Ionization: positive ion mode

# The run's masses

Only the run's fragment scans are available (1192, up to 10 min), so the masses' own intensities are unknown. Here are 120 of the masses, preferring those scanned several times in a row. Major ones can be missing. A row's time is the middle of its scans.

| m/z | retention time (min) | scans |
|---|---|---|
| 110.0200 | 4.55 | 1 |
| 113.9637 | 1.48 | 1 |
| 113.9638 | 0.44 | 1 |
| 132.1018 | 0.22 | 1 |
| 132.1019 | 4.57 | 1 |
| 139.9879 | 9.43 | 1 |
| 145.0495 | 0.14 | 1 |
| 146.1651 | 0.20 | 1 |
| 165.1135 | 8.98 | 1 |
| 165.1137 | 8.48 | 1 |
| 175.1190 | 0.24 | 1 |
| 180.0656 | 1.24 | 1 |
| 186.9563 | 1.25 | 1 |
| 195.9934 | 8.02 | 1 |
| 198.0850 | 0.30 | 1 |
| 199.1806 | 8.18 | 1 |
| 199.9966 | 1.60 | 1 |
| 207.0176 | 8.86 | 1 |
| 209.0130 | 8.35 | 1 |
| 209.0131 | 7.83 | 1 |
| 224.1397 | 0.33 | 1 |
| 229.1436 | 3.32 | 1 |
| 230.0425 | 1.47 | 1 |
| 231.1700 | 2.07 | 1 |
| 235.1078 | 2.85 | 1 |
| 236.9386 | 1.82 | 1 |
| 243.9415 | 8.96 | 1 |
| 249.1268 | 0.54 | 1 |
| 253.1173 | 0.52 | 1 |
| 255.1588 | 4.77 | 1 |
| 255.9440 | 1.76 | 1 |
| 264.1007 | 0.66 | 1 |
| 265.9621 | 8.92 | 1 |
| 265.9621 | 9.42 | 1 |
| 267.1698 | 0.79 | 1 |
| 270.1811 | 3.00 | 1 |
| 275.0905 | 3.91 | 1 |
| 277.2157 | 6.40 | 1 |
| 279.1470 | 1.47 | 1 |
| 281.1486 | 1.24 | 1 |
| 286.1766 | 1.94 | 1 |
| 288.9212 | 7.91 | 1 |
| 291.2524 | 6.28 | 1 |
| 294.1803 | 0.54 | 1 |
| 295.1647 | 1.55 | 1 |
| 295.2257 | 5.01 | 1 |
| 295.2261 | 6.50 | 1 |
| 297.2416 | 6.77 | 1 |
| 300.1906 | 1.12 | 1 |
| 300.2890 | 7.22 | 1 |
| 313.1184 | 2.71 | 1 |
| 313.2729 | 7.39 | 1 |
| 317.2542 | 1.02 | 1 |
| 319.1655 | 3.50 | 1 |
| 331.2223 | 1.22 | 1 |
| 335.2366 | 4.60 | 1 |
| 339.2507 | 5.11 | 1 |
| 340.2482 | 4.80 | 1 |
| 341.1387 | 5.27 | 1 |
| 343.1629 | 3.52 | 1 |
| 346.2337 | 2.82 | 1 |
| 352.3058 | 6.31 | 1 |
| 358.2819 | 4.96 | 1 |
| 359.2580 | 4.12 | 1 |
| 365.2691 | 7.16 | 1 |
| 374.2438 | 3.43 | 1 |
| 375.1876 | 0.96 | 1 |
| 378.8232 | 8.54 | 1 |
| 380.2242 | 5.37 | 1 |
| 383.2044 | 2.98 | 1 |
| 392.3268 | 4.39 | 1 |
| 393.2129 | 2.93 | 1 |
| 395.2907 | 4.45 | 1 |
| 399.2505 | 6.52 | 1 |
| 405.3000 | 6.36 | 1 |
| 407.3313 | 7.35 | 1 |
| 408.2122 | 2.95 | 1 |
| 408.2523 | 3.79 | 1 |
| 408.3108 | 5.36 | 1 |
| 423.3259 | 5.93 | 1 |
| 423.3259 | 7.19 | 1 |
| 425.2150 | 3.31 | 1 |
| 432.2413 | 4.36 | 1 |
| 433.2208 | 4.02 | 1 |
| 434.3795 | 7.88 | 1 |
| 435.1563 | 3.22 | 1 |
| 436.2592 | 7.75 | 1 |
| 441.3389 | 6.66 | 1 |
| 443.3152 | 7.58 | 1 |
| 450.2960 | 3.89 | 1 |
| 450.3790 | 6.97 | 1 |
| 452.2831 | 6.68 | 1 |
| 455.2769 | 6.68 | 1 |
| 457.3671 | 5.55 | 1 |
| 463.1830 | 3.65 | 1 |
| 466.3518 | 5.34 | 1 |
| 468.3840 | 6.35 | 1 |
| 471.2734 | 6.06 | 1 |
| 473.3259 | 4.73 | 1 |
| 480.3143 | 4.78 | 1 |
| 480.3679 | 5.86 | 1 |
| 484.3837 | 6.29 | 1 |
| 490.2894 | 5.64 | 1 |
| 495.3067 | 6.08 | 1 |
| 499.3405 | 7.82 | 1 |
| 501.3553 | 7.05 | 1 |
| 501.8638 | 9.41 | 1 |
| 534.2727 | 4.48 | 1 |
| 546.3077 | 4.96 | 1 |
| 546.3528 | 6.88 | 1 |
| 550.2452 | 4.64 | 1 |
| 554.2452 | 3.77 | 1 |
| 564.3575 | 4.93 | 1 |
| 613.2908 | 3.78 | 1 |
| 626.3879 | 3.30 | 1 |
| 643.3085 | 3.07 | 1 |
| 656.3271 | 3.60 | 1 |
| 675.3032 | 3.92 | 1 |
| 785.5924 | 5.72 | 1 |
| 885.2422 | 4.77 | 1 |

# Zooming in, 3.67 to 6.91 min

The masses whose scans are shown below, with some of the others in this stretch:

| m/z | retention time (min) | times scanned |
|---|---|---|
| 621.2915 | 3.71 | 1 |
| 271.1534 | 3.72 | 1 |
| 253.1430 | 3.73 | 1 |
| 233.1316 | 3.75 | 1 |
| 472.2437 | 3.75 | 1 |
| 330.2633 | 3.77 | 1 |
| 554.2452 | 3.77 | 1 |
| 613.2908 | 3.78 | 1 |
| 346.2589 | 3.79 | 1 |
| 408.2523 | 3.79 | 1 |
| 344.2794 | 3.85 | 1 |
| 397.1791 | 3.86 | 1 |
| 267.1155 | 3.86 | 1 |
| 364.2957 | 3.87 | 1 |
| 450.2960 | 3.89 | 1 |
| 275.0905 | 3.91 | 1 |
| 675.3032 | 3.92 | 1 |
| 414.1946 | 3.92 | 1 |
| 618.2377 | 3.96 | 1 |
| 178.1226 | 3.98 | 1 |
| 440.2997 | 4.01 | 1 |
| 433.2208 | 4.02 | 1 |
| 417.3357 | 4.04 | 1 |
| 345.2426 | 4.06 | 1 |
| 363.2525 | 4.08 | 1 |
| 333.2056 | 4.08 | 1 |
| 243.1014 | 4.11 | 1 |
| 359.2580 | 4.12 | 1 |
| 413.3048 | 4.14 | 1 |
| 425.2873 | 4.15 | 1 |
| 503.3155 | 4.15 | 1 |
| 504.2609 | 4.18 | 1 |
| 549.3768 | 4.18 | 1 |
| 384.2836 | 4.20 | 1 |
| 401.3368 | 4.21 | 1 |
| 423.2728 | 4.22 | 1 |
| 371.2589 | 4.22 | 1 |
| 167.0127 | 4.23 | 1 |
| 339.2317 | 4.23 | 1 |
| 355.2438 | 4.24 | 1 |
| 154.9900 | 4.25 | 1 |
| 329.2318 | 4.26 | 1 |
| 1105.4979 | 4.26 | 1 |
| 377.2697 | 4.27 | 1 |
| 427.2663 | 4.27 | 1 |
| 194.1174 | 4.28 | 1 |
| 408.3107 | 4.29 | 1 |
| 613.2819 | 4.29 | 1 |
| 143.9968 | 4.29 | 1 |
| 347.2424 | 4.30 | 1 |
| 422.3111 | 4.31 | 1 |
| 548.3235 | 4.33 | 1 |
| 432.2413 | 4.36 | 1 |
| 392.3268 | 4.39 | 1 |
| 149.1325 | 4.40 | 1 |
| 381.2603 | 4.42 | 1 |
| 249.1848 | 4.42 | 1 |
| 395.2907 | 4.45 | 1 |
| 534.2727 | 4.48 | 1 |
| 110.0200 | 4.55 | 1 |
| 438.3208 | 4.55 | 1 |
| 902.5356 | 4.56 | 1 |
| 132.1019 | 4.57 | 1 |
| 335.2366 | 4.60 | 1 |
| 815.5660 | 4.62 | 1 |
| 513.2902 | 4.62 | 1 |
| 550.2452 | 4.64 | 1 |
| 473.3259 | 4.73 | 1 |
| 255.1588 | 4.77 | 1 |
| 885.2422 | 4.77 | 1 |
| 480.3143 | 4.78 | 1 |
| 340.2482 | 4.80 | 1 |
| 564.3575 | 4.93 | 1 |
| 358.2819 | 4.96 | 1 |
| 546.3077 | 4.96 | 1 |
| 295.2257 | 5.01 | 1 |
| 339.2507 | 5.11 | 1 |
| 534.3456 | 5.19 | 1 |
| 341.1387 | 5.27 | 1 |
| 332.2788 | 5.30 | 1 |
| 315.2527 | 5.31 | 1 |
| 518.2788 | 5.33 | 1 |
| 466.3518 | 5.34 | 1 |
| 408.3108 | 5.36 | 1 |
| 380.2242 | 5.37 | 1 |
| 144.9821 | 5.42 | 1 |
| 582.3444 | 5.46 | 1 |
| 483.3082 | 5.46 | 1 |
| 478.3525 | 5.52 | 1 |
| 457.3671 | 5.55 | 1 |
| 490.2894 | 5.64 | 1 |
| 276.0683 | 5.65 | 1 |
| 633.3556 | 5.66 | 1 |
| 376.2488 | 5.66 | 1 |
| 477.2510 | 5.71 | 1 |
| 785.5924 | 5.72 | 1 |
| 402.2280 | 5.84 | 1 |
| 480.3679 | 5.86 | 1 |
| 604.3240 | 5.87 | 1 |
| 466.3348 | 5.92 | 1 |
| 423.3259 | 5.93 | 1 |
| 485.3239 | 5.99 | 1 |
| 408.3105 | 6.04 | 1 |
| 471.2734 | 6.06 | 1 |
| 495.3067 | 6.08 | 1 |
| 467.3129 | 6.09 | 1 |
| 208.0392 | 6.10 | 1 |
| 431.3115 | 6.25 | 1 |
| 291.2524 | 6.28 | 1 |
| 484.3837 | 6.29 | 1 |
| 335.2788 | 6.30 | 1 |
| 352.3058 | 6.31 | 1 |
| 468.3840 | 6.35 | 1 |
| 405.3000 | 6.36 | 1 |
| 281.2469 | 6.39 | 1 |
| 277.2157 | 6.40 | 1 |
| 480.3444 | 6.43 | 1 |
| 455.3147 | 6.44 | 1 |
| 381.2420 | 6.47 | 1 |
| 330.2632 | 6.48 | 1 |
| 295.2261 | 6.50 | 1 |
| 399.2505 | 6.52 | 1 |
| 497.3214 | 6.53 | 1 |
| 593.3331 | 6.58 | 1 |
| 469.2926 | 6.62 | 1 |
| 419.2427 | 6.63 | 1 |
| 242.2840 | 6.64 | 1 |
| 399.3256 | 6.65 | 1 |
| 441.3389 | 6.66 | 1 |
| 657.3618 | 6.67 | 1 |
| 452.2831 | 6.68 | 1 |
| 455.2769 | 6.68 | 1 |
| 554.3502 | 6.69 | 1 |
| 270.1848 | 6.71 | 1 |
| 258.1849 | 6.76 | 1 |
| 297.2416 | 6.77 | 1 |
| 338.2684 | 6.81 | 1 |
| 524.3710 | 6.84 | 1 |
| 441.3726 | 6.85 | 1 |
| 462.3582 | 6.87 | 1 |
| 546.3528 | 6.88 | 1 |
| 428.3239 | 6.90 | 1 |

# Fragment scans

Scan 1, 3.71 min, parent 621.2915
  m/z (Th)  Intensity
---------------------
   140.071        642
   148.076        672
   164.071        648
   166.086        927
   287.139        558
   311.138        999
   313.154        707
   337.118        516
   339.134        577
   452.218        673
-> Likely formula C33H40N4O8 ([M+H]+, ion C33H41N4O8+). Class: Tetrapyrroles and derivatives.
Fragment ions:
  452.218 C25H30N3O5+ (loss of C8H11NO3)
  339.134 C19H19N2O4+
  337.118 C19H17N2O4+
  313.154 C18H21N2O3+
  311.138 C18H19N2O3+
  287.139 C16H19N2O3+
  166.086 C9H12NO2+
  164.071 C9H10NO2+
  148.076 C9H10NO+
  140.071 C7H10NO2+

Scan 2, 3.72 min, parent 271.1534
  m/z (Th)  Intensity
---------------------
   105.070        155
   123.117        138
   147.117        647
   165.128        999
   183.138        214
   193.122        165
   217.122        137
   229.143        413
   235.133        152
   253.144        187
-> Composition C14H23O5+; not identified further.
Fragment ions:
  253.144 C14H21O4+ (loss of H2O)
  235.133 C14H19O3+ (loss of 2 H2O)
  229.143 C12H21O4+ (loss of C2H2O)
  217.122 C14H17O2+ (loss of 3 H2O)
  193.122 C12H17O2+ (loss of C2H6O3)
  183.138 C11H19O2+ (loss of C3H4O3)
  165.128 C11H17O+ (loss of C3H6O4)
  147.117 C11H15+ (loss of C3H8O5)
  123.117 C9H15+ (loss of C5H8O5)
  105.070 C8H9+ (loss of C6H14O5)

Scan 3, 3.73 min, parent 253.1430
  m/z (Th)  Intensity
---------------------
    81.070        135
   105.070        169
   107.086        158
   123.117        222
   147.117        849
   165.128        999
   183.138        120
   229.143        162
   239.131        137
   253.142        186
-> Composition C14H21O4+; not identified further.
Fragment ions:
  253.142 C14H21O4+ precursor
  183.138 C11H19O2+ (loss of C3H2O2)
  165.128 C11H17O+ (loss of C3H4O3)
  147.117 C11H15+ (loss of C3H6O4)
  123.117 C9H15+ (loss of C5H6O4)
  107.086 C8H11+ (loss of C6H10O4)
  105.070 C8H9+ (loss of C6H12O4)
  81.070 C6H9+ (loss of C8H12O4)

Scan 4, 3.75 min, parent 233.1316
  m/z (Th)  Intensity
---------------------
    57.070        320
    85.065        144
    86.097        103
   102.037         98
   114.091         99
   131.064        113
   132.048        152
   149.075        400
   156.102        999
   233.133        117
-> Likely formula C10H20N2O2S ([M+H]+, ion C10H21N2O2S+).
Ranked candidates for C10H20N2O2S [M+H]+:
  0.15 CCC(C)C(=O)NCCC(=O)NCCS (in silico)
  0.85 something else
Fragment ions:
  233.133 C10H21N2O2S+ precursor
  156.102 C8H14NO2+ (loss of C2H7NS)
  149.075 C5H13N2OS+ (loss of C5H8O)
  132.048 C5H10NOS+ (loss of C5H11NO)
  131.064 C5H11N2S+ (loss of C5H10O2)
  114.091 C6H12NO+ (loss of C4H9NOS)
  102.037 C4H8NS+ (loss of C6H13NO2)
  86.097 C5H12N+ (loss of C5H9NO2S)
  85.065 C5H9O+ (loss of C5H12N2OS)
  57.070 C4H9+ (loss of C6H12N2O2S)

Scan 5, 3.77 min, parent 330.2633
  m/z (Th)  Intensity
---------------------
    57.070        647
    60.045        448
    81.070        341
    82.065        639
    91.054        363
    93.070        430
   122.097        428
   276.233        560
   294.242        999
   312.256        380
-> Likely formula C18H35NO4 ([M+H]+, ion C18H36NO4+).
Fragment ions:
  294.242 C18H32NO2+ (loss of 2 H2O)
  276.233 C18H30NO+ (loss of 3 H2O)
  122.097 C8H12N+
  93.070 C7H9+
  91.054 C7H7+
  82.065 C5H8N+
  81.070 C6H9+
  60.045 C2H6NO+
  57.070 C4H9+

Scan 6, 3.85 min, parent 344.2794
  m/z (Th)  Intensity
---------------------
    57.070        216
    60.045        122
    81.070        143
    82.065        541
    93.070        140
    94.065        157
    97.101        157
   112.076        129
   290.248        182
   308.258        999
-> Composition C19H38NO4+; not identified further.
Fragment ions:
  308.258 C19H34NO2+ (loss of 2 H2O)
  290.248 C19H32NO+ (loss of 3 H2O)
  112.076 C6H10NO+
  97.101 C7H13+
  94.065 C6H8N+
  93.070 C7H9+
  82.065 C5H8N+
  81.070 C6H9+
  60.045 C2H6NO+
  57.070 C4H9+

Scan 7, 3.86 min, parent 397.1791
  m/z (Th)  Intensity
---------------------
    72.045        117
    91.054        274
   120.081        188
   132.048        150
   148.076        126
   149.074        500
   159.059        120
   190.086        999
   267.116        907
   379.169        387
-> Likely formula C19H28N2O5S ([M+H]+, ion C19H29N2O5S+).
Ranked candidates for C19H28N2O5S [M+H]+:
  0.24 CC(C)(CO)C(O)C(=O)NCCC(=O)NCCSC(=O)Cc1ccccc1 (in silico)
  0.76 something else
Fragment ions:
  379.169 C19H27N2O4S+ (loss of H2O)
  267.116 C13H19N2O2S+ (loss of C6H10O3)
  190.086 C11H12NO2+
  159.059 C6H11N2OS+
  149.074 C5H13N2OS+
  148.076 C9H10NO+
  132.048 C5H10NOS+
  120.081 C8H10N+
  91.054 C7H7+
  72.045 C3H6NO+

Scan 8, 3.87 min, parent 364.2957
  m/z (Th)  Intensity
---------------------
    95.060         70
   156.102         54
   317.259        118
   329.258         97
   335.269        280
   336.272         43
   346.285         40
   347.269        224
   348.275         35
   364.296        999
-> Composition C21H38N3O2+; not identified further.
Fragment ions:
  364.296 C21H38N3O2+ precursor
  347.269 C21H35N2O2+ (loss of NH3)
  346.285 C21H36N3O+ (loss of H2O)
  335.269 C20H35N2O2+ (loss of CH3N)
  329.258 C21H33N2O+ (loss of H2O + NH3)
  317.259 C20H33N2O+ (loss of CH5NO)
  156.102 C8H14NO2+
  95.060 C5H7N2+

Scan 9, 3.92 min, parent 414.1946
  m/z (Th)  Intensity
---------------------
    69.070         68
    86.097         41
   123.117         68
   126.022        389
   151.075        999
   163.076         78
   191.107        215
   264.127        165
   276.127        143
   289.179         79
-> Likely formula C20H31NO6S ([M+H]+, ion C20H32NO6S+). Class: Benzopyrans.
Ranked candidates for C20H31NO6S [M+H]+:
  0.21 Cc1c(O)cc2c(c1C)OC(C)(CCCC(C)C(=O)NCCS(=O)(=O)O)CC2 (in silico)
  0.79 something else
Fragment ions:
  289.179 C18H25O3+ (loss of C2H7NO3S)
  276.127 C12H22NO4S+ (loss of C8H10O2)
  264.127 C11H22NO4S+ (loss of C9H10O2)
  191.107 C12H15O2+
  163.076 C10H11O2+
  151.075 C9H11O2+
  126.022 C2H8NO3S+
  123.117 C9H15+
  86.097 C5H12N+
  69.070 C5H9+

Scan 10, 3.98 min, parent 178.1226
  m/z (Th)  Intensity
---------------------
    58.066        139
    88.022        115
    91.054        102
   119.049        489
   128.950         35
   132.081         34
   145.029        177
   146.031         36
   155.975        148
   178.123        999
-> Composition C11H16NO+; not identified further.
Ranked candidates for C11H16NO [M]+:
  0.23 trimethyl(phenacyl)azanium, C[N+](C)(C)CC(=O)c1ccccc1
  0.18 (3-formylphenyl)methyl-trimethylazanium, C[N+](C)(C)Cc1cccc(C=O)c1
  0.17 (2-formylphenyl)methyl-trimethylazanium, C[N+](C)(C)Cc1ccccc1C=O
  0.04 (4-formylphenyl)methyl-trimethylazanium, C[N+](C)(C)Cc1ccc(C=O)cc1
  0.38 something else
Fragment ions:
  178.123 C11H16NO+ precursor
  132.081 C9H10N+ (loss of C2H6O)
  119.049 C8H7O+ (loss of C3H9N)
  91.054 C7H7+ (loss of C4H9NO)
  58.066 C3H8N+ (loss of C8H8O)

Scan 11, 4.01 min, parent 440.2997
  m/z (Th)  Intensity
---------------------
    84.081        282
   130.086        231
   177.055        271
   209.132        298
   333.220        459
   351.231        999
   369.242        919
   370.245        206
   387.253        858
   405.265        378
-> Composition C24H42NO6+; not identified further. Class: Steroids and steroid derivatives.
Fragment ions:
  405.265 C24H37O5+ (loss of H2O + NH3)
  387.253 C24H35O4+ (loss of 2 H2O + NH3)
  369.242 C24H33O3+
  351.231 C24H31O2+
  209.132 C16H17+
  177.055 C10H9O3+

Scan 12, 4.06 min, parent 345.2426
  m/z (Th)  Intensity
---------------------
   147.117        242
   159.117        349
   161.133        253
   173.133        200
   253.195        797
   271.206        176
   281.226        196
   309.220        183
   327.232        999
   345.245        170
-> Composition C22H33O3+; not identified further.
Fragment ions:
  345.245 C22H33O3+ precursor
  327.232 C22H31O2+ (loss of H2O)
  309.220 C22H29O+ (loss of 2 H2O)
  281.226 C21H29+ (loss of CH2O2 + H2O)
  271.206 C19H27O+ (loss of C3H6O2)
  253.195 C19H25+ (loss of C3H8O3)
  173.133 C13H17+ (loss of C9H16O3)
  161.133 C12H17+ (loss of C10H16O3)
  159.117 C12H15+ (loss of C10H18O3)
  147.117 C11H15+ (loss of C11H18O3)

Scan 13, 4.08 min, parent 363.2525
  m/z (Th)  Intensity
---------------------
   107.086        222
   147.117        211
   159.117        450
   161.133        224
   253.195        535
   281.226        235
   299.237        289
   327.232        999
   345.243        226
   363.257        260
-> Likely formula C22H34O4 ([M+H]+, ion C22H35O4+). Class: Steroids and steroid derivatives.
Ranked candidates:
  0.12 Dinorhyocholic acid, CC(C(=O)O)C1CCC2C3C(O)C(O)C4CC(O)CCC4(C)C3CCC12C as [M+H-H2O]+
  0.09 CC1C(=O)OC2CC3C4CCC5CC(O)C(O)CC5(C)C4CCC3(C)C21 as [M+H]+
  0.08 CC(C(=O)O)C1CCC2C3CCC4CC(O)CCC4(C)C3C(=O)CC12C as [M+H]+
  0.07 Dinoravicholic acid, CC(C(=O)O)C1C(O)CC2C3C(O)CC4CC(O)CCC4(C)C3CCC21C as [M+H-H2O]+
  0.64 something else
Fragment ions:
  363.257 C22H35O4+ precursor
  345.243 C22H33O3+ (loss of H2O)
  327.232 C22H31O2+ (loss of 2 H2O)
  299.237 C21H31O+ (loss of CH2O2 + H2O)
  281.226 C21H29+
  253.195 C19H25+
  161.133 C12H17+
  159.117 C12H15+
  147.117 C11H15+
  107.086 C8H11+

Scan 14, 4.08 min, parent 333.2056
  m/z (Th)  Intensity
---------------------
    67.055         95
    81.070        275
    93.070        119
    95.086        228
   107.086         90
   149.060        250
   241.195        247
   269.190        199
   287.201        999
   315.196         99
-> Likely formula C20H28O4 ([M+H]+, ion C20H29O4+).
Ranked candidates for C20H28O4 [M+H]+:
  0.09 Gibberellin A12, C=C1CC23CC1CCC2C1(C)CCCC(C)(C(=O)O)C1C3C(=O)O
  0.04 CC1(C)CCCC2(C)C1CCC13C(=O)OC1CC(C(=O)O)=CCC23
  0.04 pinusolidic acid, C=C1CCC2C(C)(C(=O)O)CCCC2(C)C1CCC1=CCOC1=O
  0.83 something else
Fragment ions:
  315.196 C20H27O3+ (loss of H2O)
  287.201 C19H27O2+ (loss of CH2O2)
  269.190 C19H25O+ (loss of CH2O2 + H2O)
  241.195 C18H25+ (loss of C2H4O4)
  149.060 C9H9O2+ (loss of C11H20O2)
  107.086 C8H11+
  95.086 C7H11+
  93.070 C7H9+
  81.070 C6H9+
  67.055 C5H7+

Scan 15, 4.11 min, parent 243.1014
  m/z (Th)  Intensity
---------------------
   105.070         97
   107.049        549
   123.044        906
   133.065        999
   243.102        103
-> [M+H]+ of Equol (C15H14O3); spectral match. Oc1ccc(C2COc3cc(O)ccc3C2)cc1. Compound class: Phenylpropanoids and polyketides / Isoflavonoids.
Fragment ions:
  243.102 C15H15O3+ precursor
  133.065 C9H9O+ (loss of C6H6O2)
  123.044 C7H7O2+ (loss of C8H8O)
  107.049 C7H7O+ hydroxybenzyl
  105.070 C8H9+ (loss of C7H6O3)

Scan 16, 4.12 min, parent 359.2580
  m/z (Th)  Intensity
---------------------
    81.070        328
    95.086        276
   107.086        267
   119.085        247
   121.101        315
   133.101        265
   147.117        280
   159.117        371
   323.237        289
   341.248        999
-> Level 3: related to the [M+H-H2O]+ ion of Deoxycholic acid, CC(CCC(=O)O)C1CCC2C3CCC4CC(O)CCC4(C)C3CC(O)C12C, with -CH4 (-16.0313 Da). That gives C23H35O3+. Treat the relationship as a lead only.
Fragment ions:
  341.248 C23H33O2+ (loss of H2O)
  323.237 C23H31O+ (loss of 2 H2O)
  159.117 C12H15+
  147.117 C11H15+
  133.101 C10H13+
  121.101 C9H13+
  119.085 C9H11+
  107.086 C8H11+
  95.086 C7H11+
  81.070 C6H9+

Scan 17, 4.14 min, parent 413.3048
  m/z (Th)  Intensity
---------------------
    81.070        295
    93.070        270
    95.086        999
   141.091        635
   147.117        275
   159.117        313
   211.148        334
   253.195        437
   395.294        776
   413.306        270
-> Composition C27H41O3+; not identified further. Class: Steroids and steroid derivatives.
Fragment ions:
  413.306 C27H41O3+ precursor
  395.294 C27H39O2+ (loss of H2O)
  253.195 C19H25+ (loss of C8H16O3)
  211.148 C16H19+
  159.117 C12H15+
  147.117 C11H15+
  141.091 C8H13O2+
  95.086 C7H11+
  93.070 C7H9+
  81.070 C6H9+

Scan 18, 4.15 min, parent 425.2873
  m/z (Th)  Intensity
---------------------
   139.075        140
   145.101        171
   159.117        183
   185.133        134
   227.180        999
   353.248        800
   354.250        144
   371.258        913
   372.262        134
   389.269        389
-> Likely formula C24H40O6 ([M+H]+, ion C24H41O6+). Class: Steroids and steroid derivatives.
Ranked candidates for C24H40O6 [M+H]+:
  0.17 CC(CCC(=O)O)C1CCC2C3C(O)C(O)C4CC(O)CCC4(C)C3CC(O)C12C
  0.12 CC(CCC(=O)O)C1(O)CCC2C3C(O)CC4CC(O)CCC4(C)C3CC(O)C21C
  0.08 CC(CCC(=O)O)C1C(O)CC2C3C(O)CC4CC(O)CCC4(C)C3CC(O)C21C
  0.08 1beta-Hydroxycholic acid, CC(CCC(=O)O)C1CCC2C3C(O)CC4CC(O)CC(O)C4(C)C3CC(O)C12C
  0.55 something else
Fragment ions:
  389.269 C24H37O4+ (loss of 2 H2O)
  371.258 C24H35O3+ (loss of 3 H2O)
  353.248 C24H33O2+
  227.180 C17H23+
  185.133 C14H17+
  159.117 C12H15+
  145.101 C11H13+
  139.075 C8H11O2+

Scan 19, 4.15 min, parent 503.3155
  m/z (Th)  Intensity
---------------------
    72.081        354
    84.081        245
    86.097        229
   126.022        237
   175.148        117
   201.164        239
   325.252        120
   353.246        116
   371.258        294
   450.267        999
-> [M+NH4]+ of C25H43NO6S; probably CC(CC(=O)NCCS(=O)(=O)O)C1CCC2C3C(O)CC4CC(O)CCC4(C)C3CCC12C or a near isomer. Class: Steroids and steroid derivatives.
Ranked candidates for C25H43NO6S [M+NH4]+:
  0.25 CC(CC(=O)NCCS(=O)(=O)O)C1CCC2C3C(O)CC4CC(O)CCC4(C)C3CCC12C
  0.16 CC(CC(=O)NCCS(=O)(=O)O)C1CCC2C1C(C)CC1C2C(O)CC2CC(O)CCC21C
  0.05 CC12CCC(O)CC1CCC1C2CC(O)C2(C)C(CCCC(=O)NCCS(=O)(=O)O)CCC12
  0.54 something else
Fragment ions:
  450.267 C25H40NO4S+ (loss of 2 H2O + NH3)
  371.258 C24H35O3+
  325.252 C23H33O+
  201.164 C15H21+
  175.148 C13H19+
  126.022 C2H8NO3S+
  86.097 C5H12N+
  84.081 C5H10N+
  72.081 C4H10N+

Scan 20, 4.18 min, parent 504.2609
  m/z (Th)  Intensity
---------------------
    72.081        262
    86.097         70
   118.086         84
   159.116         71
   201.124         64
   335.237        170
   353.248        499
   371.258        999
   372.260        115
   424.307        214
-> Composition C24H42NO8S+; not identified further.

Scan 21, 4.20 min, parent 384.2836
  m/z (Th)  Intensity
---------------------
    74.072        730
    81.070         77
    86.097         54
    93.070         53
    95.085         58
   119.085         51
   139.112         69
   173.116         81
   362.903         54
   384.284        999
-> Best ion formula, uncertain: C20H38N3O4+. This scan alone may not settle the call.
Fragment ions:
  384.284 C20H38N3O4+ precursor
  139.112 C9H15O+
  119.085 C9H11+
  95.085 C7H11+
  93.070 C7H9+
  86.097 C5H12N+
  81.070 C6H9+

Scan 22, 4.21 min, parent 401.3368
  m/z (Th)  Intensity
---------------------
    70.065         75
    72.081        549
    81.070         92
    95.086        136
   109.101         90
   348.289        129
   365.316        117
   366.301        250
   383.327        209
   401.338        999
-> Likely formula C22H44N2O4 ([M+H]+, ion C22H45N2O4+).
Fragment ions:
  401.338 C22H45N2O4+ precursor
  383.327 C22H43N2O3+ (loss of H2O)
  366.301 C22H40NO3+ (loss of H2O + NH3)
  365.316 C22H41N2O2+ (loss of 2 H2O)
  348.289 C22H38NO2+ (loss of 2 H2O + NH3)
  109.101 C8H13+
  95.086 C7H11+
  81.070 C6H9+
  72.081 C4H10N+
  70.065 C4H8N+

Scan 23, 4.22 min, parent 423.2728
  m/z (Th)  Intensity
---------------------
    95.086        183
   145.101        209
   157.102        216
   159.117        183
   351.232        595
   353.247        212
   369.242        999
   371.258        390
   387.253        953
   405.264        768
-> Likely formula C24H38O6 ([M+H]+, ion C24H39O6+). Class: Steroids and steroid derivatives.
Ranked candidates for C24H38O6 [M+H]+:
  0.16 CC(CCC(=O)O)C1CCC2C3C(O)CC4CC(O)CCC4(C)C3C(=O)C(O)C12C
  0.13 CC(CCC(=O)O)C1CCC2C3C(=O)C(O)C4CC(O)CCC4(C)C3CC(O)C12C
  0.71 something else
Fragment ions:
  405.264 C24H37O5+ (loss of H2O)
  387.253 C24H35O4+ (loss of 2 H2O)
  369.242 C24H33O3+ (loss of 3 H2O)
  351.232 C24H31O2+
  159.117 C12H15+
  157.102 C12H13+
  145.101 C11H13+
  95.086 C7H11+

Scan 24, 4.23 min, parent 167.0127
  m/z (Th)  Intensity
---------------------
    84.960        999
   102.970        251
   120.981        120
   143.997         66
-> Likely inorganic or metal-containing ion.

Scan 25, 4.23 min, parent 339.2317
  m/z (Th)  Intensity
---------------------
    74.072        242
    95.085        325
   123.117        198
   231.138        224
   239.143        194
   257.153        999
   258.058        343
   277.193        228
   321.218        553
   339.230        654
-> Fragments with one fitting formula: 123.117 C9H15+, 95.085 C7H11+, 74.072 C2H8N3+.

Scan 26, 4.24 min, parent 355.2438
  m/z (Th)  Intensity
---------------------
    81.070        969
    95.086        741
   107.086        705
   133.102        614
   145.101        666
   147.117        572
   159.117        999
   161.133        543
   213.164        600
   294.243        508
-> Fragments with one fitting formula: 161.133 C12H17+, 159.117 C12H15+, 147.117 C11H15+, 145.101 C11H13+, 133.102 C10H13+, 107.086 C8H11+, 95.086 C7H11+, 81.070 C6H9+.

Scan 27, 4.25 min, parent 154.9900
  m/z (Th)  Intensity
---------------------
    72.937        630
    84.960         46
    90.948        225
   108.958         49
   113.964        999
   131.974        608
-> Likely inorganic or metal-containing ion.

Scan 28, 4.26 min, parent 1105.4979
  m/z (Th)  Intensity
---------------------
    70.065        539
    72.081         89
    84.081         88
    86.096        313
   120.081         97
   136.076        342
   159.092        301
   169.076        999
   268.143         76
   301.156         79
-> Fragments with one fitting formula: 159.092 C10H11N2+, 136.076 C8H10NO+, 120.081 C8H10N+, 86.096 C5H12N+, 84.081 C5H10N+, 72.081 C4H10N+, 70.065 C4H8N+. Commonly read as 159.092 (tryptophan immonium), 136.076 (tyrosine immonium), 86.096 (leucine or isoleucine immonium), though other structures fit.

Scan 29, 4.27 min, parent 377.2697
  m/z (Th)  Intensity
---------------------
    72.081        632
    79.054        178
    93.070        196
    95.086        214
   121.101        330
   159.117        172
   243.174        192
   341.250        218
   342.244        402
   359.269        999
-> Best ion formula, uncertain: C23H37O4+. This scan alone may not settle the call.

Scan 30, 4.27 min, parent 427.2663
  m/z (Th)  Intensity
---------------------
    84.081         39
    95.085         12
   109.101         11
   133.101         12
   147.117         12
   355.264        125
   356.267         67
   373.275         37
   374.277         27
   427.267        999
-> Fragments with one fitting formula: 147.117 C11H15+, 133.101 C10H13+, 109.101 C8H13+, 95.085 C7H11+, 84.081 C5H10N+. Commonly read as 84.081 (lysine or pipecolate immonium), though other structures fit.

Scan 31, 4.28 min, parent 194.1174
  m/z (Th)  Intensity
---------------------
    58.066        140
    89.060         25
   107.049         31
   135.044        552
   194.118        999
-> Tentatively (4-carboxyphenyl)methyl-trimethylazanium, C[N+](C)(C)Cc1ccc(C(=O)O)cc1 (C11H16NO2, [M]+).
Ranked candidates for C11H16NO2 [M]+:
  0.58 (4-carboxyphenyl)methyl-trimethylazanium, C[N+](C)(C)Cc1ccc(C(=O)O)cc1
  0.06 (3-carboxyphenyl)methyl-trimethylazanium, C[N+](C)(C)Cc1cccc(C(=O)O)c1
  0.36 something else
Fragment ions:
  194.118 C11H16NO2+ precursor
  135.044 C8H7O2+ (loss of C3H9N)
  107.049 C7H7O+ (loss of C4H9NO)
  58.066 C3H8N+ (loss of C8H8O2)

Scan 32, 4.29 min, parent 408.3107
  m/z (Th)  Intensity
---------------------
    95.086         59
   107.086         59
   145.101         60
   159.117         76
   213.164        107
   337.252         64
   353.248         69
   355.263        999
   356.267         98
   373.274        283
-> [M+NH4]+ of C24H38O4; a weak lead is 7alpha-hydroxy-3-oxo-5beta-cholan-24-oate, CC(CCC(=O)O)C1CCC2C3C(O)CC4CC(=O)CCC4(C)C3CCC12C or something close to it. Class: Steroids and steroid derivatives.
Fragment ions:
  373.274 C24H37O3+ (loss of H2O + NH3)
  355.263 C24H35O2+ (loss of 2 H2O + NH3)
  337.252 C24H33O+
  213.164 C16H21+
  159.117 C12H15+
  145.101 C11H13+
  107.086 C8H11+
  95.086 C7H11+

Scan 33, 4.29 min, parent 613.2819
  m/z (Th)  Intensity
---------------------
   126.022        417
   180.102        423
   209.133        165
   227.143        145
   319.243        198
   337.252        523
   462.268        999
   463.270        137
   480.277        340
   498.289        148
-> [M+NH4]+ of C26H45NO10S2; a weak lead is 3-Sulfocholyltaurine, CC(CCC(=O)NCCS(=O)(=O)O)C1CCC2C3C(O)CC4CC(OS(=O)(=O)O)CCC4(C)C3CC(O)C12C or something close to it. Class: Steroids and steroid derivatives.
Ranked candidates for C26H45NO10S2 [M+NH4]+:
  0.28 3-Sulfocholyltaurine, CC(CCC(=O)NCCS(=O)(=O)O)C1CCC2C3C(O)CC4CC(OS(=O)(=O)O)CCC4(C)C3CC(O)C12C
  0.14 CC(CCC(=O)NCCS(=O)(=O)O)C1CCC2C3C(OS(=O)(=O)O)CC4CC(O)CCC4(C)C3CC(O)C12C
  0.03 CC(CCC(=O)NCCS(=O)(=O)O)C1CCC2C3C(O)CC4CC(O)CCC4(C)C3CC(OS(=O)(=O)O)C12C (in silico)
  0.55 something else
Fragment ions:
  462.268 C22H40NO9+ (loss of C4H9NOS2)
  227.143 C16H19O+
  180.102 C10H14NO2+
  126.022 C2H8NO3S+

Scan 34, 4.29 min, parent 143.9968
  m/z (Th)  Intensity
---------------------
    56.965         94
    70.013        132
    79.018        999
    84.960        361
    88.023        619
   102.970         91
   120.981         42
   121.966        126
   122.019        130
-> Likely inorganic or metal-containing ion. This scan alone may not settle the call.

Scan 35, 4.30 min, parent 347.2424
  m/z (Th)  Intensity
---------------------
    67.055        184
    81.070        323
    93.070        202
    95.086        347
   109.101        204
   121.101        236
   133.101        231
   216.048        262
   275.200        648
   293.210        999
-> Likely formula C18H34O6 ([M+H]+, ion C18H35O6+).
Fragment ions:
  293.210 C18H29O3+ (loss of 3 H2O)
  275.200 C18H27O2+
  133.101 C10H13+
  121.101 C9H13+
  109.101 C8H13+
  95.086 C7H11+
  93.070 C7H9+
  81.070 C6H9+
  67.055 C5H7+

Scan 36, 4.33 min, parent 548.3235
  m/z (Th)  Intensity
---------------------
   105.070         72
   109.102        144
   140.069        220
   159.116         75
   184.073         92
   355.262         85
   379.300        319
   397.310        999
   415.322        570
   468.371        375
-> Likely formula C27H46O8S ([M+NH4]+, ion C27H50NO8S+).

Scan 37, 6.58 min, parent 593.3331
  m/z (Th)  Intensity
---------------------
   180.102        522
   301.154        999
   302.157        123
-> Composition C33H45N4O6+; not identified further. Class: Tetrapyrroles and derivatives.
Fragment ions:
  301.154 C17H21N2O3+
  180.102 C10H14NO2+

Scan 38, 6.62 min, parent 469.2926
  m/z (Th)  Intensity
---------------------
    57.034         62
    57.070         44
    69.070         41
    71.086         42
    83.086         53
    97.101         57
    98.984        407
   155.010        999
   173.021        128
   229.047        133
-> Lipid LPG O-16:1 (C22H45O8P, [M+H]+); chains and positions are not fixed.
Fragment ions:
  229.047 C6H14O7P+
  173.021 C3H10O6P+
  155.010 C3H8O5P+
  98.984 H4O4P+
  97.101 C7H13+
  83.086 C6H11+
  71.086 C5H11+
  69.070 C5H9+
  57.070 C4H9+
  57.034 C3H5O+

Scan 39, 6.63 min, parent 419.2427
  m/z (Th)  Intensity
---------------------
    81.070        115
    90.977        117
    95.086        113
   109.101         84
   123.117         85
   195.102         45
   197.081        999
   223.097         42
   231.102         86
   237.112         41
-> Best ion formula, uncertain: C24H35O6+.
Fragment ions:
  237.112 C13H17O4+ (loss of C11H18O2)
  231.102 C14H15O3+ (loss of C10H20O3)
  223.097 C12H15O4+ (loss of C12H20O2)
  197.081 C10H13O4+
  195.102 C11H15O3+
  123.117 C9H15+
  109.101 C8H13+
  95.086 C7H11+
  81.070 C6H9+

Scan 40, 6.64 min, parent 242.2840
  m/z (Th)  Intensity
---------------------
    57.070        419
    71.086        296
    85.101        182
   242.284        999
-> Composition C16H36N+; not identified further.
Fragment ions:
  242.284 C16H36N+ precursor
  85.101 C6H13+ (loss of C10H23N)
  71.086 C5H11+ (loss of C11H25N)
  57.070 C4H9+ (loss of C12H27N)

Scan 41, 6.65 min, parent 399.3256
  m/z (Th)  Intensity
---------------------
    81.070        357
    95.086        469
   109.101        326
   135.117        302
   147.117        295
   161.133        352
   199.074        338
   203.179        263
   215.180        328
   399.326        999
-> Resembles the [M+H-2H2O]+ spectrum of ChenoDeoxyCholic acid (CC(CCC(=O)O)C1CCC2C3C(O)CC4CC(O)CCC4(C)C3CCC12C, m/z 357.2788); the precursor differs by +C3H6. That gives C27H43O2+. Treat the relationship as a lead only.
Fragment ions:
  399.326 C27H43O2+ precursor
  215.180 C16H23+ (loss of C11H20O2)
  203.179 C15H23+ (loss of C12H20O2)
  161.133 C12H17+
  147.117 C11H15+
  135.117 C10H15+
  109.101 C8H13+
  95.086 C7H11+
  81.070 C6H9+

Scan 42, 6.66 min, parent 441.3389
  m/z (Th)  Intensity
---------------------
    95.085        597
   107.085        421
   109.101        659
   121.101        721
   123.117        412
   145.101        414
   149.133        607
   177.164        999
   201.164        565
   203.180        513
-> Composition C29H45O3+; not identified further.
Fragment ions:
  203.180 C15H23+
  201.164 C15H21+
  177.164 C13H21+
  149.133 C11H17+
  145.101 C11H13+
  123.117 C9H15+
  121.101 C9H13+
  109.101 C8H13+
  107.085 C8H11+
  95.085 C7H11+

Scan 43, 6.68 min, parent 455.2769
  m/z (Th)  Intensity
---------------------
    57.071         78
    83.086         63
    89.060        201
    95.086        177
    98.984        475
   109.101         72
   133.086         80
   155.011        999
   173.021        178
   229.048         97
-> Likely formula C21H43O8P ([M+H]+, ion C21H44O8P+). Class: Glycerophospholipids.
Fragment ions:
  229.048 C6H14O7P+
  173.021 C3H10O6P+
  155.011 C3H8O5P+
  133.086 C6H13O3+
  109.101 C8H13+
  98.984 H4O4P+
  95.086 C7H11+
  89.060 C4H9O2+
  83.086 C6H11+
  57.071 C4H9+

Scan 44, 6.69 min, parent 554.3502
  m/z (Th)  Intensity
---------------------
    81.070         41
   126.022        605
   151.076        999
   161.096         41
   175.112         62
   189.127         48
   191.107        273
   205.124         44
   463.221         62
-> Likely formula C30H51NO6S ([M+H]+, ion C30H52NO6S+). Class: Prenol lipids.
Ranked candidates for C30H51NO6S [M+H]+:
  0.21 Cc1c(O)cc2c(c1C)OC(C)(CCCC(C)CCCC(C)CCCC(C)C(=O)NCCS(=O)(=O)O)CC2 (in silico)
  0.79 something else
Fragment ions:
  191.107 C12H15O2+
  189.127 C13H17O+
  175.112 C12H15O+
  161.096 C11H13O+
  151.076 C9H11O2+
  126.022 C2H8NO3S+
  81.070 C6H9+

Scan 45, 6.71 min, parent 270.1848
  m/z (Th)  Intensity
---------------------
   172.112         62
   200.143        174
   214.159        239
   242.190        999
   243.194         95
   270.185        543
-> Likely formula C18H23NO ([M+H]+, ion C18H24NO+).
Fragment ions:
  270.185 C18H24NO+ precursor
  242.190 C17H24N+ (loss of CO)
  214.159 C15H20N+ (loss of C3H4O)
  200.143 C14H18N+ (loss of C4H6O)
  172.112 C12H14N+ (loss of C6H10O)

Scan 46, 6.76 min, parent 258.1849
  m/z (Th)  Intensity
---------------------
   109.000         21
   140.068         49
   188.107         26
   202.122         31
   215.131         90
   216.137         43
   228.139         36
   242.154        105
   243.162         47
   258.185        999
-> Composition C17H24NO+; not identified further.
Fragment ions:
  258.185 C17H24NO+ precursor
  243.162 C16H21NO+•
  242.154 C16H20NO+ (loss of CH4)
  228.139 C15H18NO+ (loss of C2H6)
  215.131 C14H17NO+•
  188.107 C12H14NO+ (loss of C5H10)

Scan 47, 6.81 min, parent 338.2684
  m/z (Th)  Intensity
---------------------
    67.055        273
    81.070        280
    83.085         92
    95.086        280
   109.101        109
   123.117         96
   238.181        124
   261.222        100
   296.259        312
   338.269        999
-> Composition C20H36NO3+; not identified further.
Fragment ions:
  338.269 C20H36NO3+ precursor
  296.259 C18H34NO2+ (loss of C2H2O)
  261.222 C18H29O+ (loss of C2H7NO2)
  238.181 C14H24NO2+ (loss of C6H12O)
  123.117 C9H15+
  109.101 C8H13+
  95.086 C7H11+
  83.085 C6H11+
  81.070 C6H9+
  67.055 C5H7+

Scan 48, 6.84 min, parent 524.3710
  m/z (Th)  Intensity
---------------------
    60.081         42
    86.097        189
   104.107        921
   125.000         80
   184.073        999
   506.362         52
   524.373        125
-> lysophosphatidylcholine; LPC 18:0; C26H54NO7P; [M+H]+. Branching and the place of the chain on the backbone are not determined.
Fragment ions:
  524.373 C26H55NO7P+ precursor
  506.362 C26H53NO6P+ (loss of H2O)
  184.073 C5H15NO4P+
  125.000 C2H6O4P+
  104.107 C5H14NO+
  86.097 C5H12N+
  60.081 C3H10N+

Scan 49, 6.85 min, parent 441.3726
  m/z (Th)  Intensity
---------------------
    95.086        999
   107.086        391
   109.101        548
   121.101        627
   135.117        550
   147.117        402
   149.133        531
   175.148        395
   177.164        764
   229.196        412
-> Composition C30H49O2+; not identified further. Class: Prenol lipids.
Ranked candidates for C30H48O2 [M+H]+:
  0.08 allobetulone, CC1(C)CCC23CCC4(C)C(CCC5C6(C)CCC(=O)C(C)(C)C6CCC54C)C2C1OC3
  0.04 Betulinaldehyde, C=C(C)C1CCC2(C=O)CCC3(C)C(CCC4C5(C)CCC(O)C(C)(C)C5CCC43C)C12
  0.04 CC1(C)CCC23CCC4(C)C(CCC5C6(C)C(=O)CCC(C)(C)C6CCC54C)C2C1OC3
  0.03 C=C(C=O)C1CCC2(C)CCC3(C)C(CCC4C5(C)CCC(O)C(C)(C)C5CCC43C)C12
  0.81 something else
Fragment ions:
  229.196 C17H25+
  177.164 C13H21+
  175.148 C13H19+
  149.133 C11H17+
  147.117 C11H15+
  135.117 C10H15+
  121.101 C9H13+
  109.101 C8H13+
  107.086 C8H11+
  95.086 C7H11+

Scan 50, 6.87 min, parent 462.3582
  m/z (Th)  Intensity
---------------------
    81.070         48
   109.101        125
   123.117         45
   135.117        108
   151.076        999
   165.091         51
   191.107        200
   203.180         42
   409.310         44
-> Likely formula C28H44O4 ([M+NH4]+, ion C28H48NO4+). Class: Prenol lipids.
Fragment ions:
  409.310 C28H41O2+ (loss of 2 H2O + NH3)
  203.180 C15H23+
  191.107 C12H15O2+
  165.091 C10H13O2+
  151.076 C9H11O2+
  135.117 C10H15+
  123.117 C9H15+
  109.101 C8H13+
  81.070 C6H9+

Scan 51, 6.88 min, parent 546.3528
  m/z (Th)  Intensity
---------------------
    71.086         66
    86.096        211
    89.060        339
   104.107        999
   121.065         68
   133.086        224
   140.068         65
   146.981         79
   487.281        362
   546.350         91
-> Appears at about the same time as scan 48, and together they fit one molecule, C26H54NO7P, as [M+H]+ there and [M+Na]+ here. [M+Na]+ of LPC 18:0, C26H54NO7P; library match, given at the level the spectrum supports. Compound class: lysophosphatidylcholine.
Fragment ions:
  546.350 C26H54NNaO7P+ precursor
  487.281 C23H45NaO7P+ (loss of C3H9N)
  146.981 C2H5NaO4P+
  121.065 C8H9O+
  104.107 C5H14NO+
  86.096 C5H12N+

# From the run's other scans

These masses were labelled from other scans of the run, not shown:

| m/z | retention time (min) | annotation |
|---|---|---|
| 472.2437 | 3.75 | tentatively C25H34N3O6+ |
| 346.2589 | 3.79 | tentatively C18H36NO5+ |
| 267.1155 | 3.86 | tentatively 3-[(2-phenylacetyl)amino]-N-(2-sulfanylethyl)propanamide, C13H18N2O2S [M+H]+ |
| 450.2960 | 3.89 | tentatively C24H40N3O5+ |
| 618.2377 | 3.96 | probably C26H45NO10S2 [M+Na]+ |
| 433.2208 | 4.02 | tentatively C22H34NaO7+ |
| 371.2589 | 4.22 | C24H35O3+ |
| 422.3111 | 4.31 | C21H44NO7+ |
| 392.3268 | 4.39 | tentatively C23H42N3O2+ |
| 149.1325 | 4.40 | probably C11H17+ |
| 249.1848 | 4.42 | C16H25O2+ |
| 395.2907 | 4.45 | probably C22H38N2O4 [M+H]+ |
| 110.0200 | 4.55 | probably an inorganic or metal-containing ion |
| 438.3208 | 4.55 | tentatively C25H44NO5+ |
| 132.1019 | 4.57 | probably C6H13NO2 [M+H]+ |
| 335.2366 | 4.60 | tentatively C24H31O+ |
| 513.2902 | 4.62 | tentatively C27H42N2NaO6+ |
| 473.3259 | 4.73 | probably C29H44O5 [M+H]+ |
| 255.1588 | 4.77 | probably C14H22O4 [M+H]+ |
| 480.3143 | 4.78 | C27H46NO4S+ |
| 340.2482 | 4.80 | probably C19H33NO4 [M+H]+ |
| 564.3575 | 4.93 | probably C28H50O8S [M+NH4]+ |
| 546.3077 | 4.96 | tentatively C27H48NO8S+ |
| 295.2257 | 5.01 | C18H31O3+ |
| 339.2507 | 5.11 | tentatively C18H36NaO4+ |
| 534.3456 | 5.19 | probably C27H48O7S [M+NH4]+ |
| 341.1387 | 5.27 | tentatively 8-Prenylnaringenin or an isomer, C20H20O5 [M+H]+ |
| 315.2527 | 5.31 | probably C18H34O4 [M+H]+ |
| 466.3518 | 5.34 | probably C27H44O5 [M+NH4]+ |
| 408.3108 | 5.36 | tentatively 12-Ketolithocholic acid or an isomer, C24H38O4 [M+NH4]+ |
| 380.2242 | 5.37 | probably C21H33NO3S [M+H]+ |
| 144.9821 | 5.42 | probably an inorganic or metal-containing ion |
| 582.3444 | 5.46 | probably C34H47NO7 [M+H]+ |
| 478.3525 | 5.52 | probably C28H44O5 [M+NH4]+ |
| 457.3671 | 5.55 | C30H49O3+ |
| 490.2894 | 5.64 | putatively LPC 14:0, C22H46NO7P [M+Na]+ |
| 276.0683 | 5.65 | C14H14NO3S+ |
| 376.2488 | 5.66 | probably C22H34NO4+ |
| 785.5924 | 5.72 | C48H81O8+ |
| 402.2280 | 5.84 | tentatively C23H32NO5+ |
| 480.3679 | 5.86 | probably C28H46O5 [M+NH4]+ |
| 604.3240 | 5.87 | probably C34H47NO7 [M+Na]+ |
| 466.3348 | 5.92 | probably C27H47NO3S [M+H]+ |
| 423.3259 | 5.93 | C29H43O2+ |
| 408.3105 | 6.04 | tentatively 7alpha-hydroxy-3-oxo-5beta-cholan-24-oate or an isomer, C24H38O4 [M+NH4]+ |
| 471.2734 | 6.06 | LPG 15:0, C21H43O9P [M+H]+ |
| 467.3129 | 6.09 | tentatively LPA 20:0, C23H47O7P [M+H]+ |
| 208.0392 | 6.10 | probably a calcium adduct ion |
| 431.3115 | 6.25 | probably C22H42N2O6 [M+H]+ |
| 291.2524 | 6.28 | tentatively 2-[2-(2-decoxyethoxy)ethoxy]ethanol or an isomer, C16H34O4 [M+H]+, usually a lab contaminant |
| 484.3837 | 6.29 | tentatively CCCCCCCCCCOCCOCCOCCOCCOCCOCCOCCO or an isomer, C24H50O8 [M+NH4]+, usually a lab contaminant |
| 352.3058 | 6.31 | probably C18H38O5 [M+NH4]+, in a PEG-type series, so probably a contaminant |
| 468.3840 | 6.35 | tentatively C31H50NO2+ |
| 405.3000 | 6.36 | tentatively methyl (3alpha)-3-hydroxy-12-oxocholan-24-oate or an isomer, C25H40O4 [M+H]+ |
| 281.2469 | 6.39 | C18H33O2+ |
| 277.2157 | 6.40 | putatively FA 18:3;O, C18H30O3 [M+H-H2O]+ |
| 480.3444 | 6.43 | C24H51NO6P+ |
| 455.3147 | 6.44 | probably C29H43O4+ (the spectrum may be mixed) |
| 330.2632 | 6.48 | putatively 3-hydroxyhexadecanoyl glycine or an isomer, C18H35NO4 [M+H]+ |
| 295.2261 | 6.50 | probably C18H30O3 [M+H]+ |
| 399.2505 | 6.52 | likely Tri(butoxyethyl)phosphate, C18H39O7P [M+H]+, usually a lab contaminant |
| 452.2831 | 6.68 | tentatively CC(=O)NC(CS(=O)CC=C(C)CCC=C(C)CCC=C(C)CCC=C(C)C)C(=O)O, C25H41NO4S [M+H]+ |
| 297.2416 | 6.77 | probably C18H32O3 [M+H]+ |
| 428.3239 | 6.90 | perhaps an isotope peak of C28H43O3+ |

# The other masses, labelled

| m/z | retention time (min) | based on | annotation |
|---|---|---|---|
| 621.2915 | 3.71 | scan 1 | probably C33H40N4O8 [M+H]+ |
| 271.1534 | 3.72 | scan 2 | C14H23O5+ |
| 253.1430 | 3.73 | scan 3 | C14H21O4+ |
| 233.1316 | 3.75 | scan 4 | probably C10H20N2O2S [M+H]+ |
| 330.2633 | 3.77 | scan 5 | probably C18H35NO4 [M+H]+ |
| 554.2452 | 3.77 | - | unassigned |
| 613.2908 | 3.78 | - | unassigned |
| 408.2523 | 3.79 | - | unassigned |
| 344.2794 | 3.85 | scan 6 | C19H38NO4+ |
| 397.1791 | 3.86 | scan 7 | probably C19H28N2O5S [M+H]+ |
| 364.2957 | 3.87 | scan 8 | C21H38N3O2+ |
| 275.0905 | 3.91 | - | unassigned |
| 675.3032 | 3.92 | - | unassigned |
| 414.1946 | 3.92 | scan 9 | probably C20H31NO6S [M+H]+ |
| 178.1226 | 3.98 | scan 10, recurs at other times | C11H16NO+ (perhaps background, or a peak's tail) |
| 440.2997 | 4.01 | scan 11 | C24H42NO6+ |
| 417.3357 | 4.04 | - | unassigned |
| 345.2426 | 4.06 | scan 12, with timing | probably [M+H-H2O]+ of the molecule that gives 363.2525 (C22H34O4) |
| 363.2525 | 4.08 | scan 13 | probably C22H34O4 [M+H]+ |
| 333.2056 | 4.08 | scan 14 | probably C20H28O4 [M+H]+ |
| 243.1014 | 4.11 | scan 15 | putatively Equol, C15H14O3 [M+H]+ |
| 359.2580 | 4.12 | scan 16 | C23H35O3+ |
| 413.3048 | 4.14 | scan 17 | C27H41O3+ |
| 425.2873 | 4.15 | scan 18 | probably C24H40O6 [M+H]+ |
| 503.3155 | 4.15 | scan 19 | likely CC(CC(=O)NCCS(=O)(=O)O)C1CCC2C3C(O)CC4CC(O)CCC4(C)C3CCC12C or an isomer, C25H43NO6S [M+NH4]+ |
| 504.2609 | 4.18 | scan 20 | probably C24H42NO8S+ |
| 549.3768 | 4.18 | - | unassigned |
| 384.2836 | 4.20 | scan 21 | tentatively C20H38N3O4+ |
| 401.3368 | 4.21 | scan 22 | probably C22H44N2O4 [M+H]+ |
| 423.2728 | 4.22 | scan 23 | probably C24H38O6 [M+H]+ |
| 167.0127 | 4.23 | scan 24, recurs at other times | probably an inorganic or metal-containing ion (perhaps background, or a peak's tail) |
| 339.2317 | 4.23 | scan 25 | unassigned |
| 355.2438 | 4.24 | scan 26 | unassigned |
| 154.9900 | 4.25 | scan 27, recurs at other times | probably an inorganic or metal-containing ion (perhaps background, or a peak's tail) |
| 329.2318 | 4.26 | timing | probably [M+H-H2O]+ of the molecule that gives 347.2424 (C18H34O6) |
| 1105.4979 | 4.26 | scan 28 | unassigned |
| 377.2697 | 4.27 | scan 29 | tentatively C23H37O4+ |
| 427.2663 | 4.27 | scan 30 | unassigned |
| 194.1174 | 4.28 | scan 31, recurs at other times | tentatively (4-carboxyphenyl)methyl-trimethylazanium, C11H16NO2 [M]+, usually a lab contaminant (perhaps background, or a peak's tail) |
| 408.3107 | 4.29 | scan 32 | tentatively 7alpha-hydroxy-3-oxo-5beta-cholan-24-oate or an isomer, C24H38O4 [M+NH4]+ |
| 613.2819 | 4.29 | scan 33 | tentatively 3-Sulfocholyltaurine or an isomer, C26H45NO10S2 [M+NH4]+ |
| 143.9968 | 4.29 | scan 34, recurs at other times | probably an inorganic or metal-containing ion (perhaps background, or a peak's tail) |
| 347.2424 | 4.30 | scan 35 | probably C18H34O6 [M+H]+ |
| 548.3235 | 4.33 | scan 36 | probably C27H46O8S [M+NH4]+ |
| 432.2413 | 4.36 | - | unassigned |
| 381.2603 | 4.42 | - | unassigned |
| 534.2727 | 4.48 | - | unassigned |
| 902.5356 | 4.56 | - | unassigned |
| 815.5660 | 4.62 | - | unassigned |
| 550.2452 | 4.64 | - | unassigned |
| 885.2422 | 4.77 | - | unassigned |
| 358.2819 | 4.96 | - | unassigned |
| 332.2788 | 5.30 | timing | probably [M+NH4]+ of the molecule that gives 315.2527 (C18H34O4) |
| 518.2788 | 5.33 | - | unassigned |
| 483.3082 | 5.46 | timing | probably [M+Na]+ of the molecule that gives 478.3525 (C28H44O5) |
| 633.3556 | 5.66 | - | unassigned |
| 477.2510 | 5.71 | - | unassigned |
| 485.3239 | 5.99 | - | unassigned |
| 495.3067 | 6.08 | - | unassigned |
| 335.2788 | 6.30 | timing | probably [M+H]+ of the molecule that gives 352.3058 (C18H38O5), in a PEG-type series, so probably a contaminant |
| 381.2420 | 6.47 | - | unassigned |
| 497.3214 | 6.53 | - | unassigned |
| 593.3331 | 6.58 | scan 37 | C33H45N4O6+ |
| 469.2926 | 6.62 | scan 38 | LPG O-16:1, C22H45O8P [M+H]+ |
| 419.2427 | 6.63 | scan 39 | tentatively C24H35O6+ |
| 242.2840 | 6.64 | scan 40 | C16H36N+ |
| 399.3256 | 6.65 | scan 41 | C27H43O2+ |
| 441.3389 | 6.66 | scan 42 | C29H45O3+ |
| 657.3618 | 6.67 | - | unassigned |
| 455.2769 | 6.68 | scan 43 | probably C21H43O8P [M+H]+ |
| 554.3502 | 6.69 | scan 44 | probably C30H51NO6S [M+H]+ |
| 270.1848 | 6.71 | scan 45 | probably C18H23NO [M+H]+ |
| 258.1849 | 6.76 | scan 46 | C17H24NO+ |
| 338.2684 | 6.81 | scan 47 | C20H36NO3+ |
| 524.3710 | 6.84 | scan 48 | LPC 18:0, C26H54NO7P [M+H]+ |
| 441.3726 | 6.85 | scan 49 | C30H49O2+ |
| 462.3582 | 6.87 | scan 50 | probably C28H44O4 [M+NH4]+ |
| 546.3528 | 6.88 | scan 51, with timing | probably [M+Na]+ of the molecule that gives 524.3710 (LPC 18:0) |

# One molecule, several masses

- At 4.08 min, 2 masses probably come from one molecule, C22H34O4: 363.2525 [M+H]+ and 345.2426 [M+H-H2O]+.
- At 4.30 min, 2 masses probably come from one molecule, C18H34O6: 347.2424 [M+H]+ and 329.2318 [M+H-H2O]+.
- At 5.31 min, 2 masses probably come from one molecule, C18H34O4: 315.2527 [M+H]+ and 332.2788 [M+NH4]+.
- At 5.52 min, 2 masses probably come from one molecule, C28H44O5: 478.3525 [M+NH4]+ and 483.3082 [M+Na]+.
- At 6.31 min, 2 masses probably come from one molecule, C18H38O5, in a PEG-type series, so probably a contaminant: 352.3058 [M+NH4]+ and 335.2788 [M+H]+.
- At 6.84 min, 2 masses probably come from one molecule, LPC 18:0 (C26H54NO7P): 524.3710 [M+H]+ and 546.3528 [M+Na]+.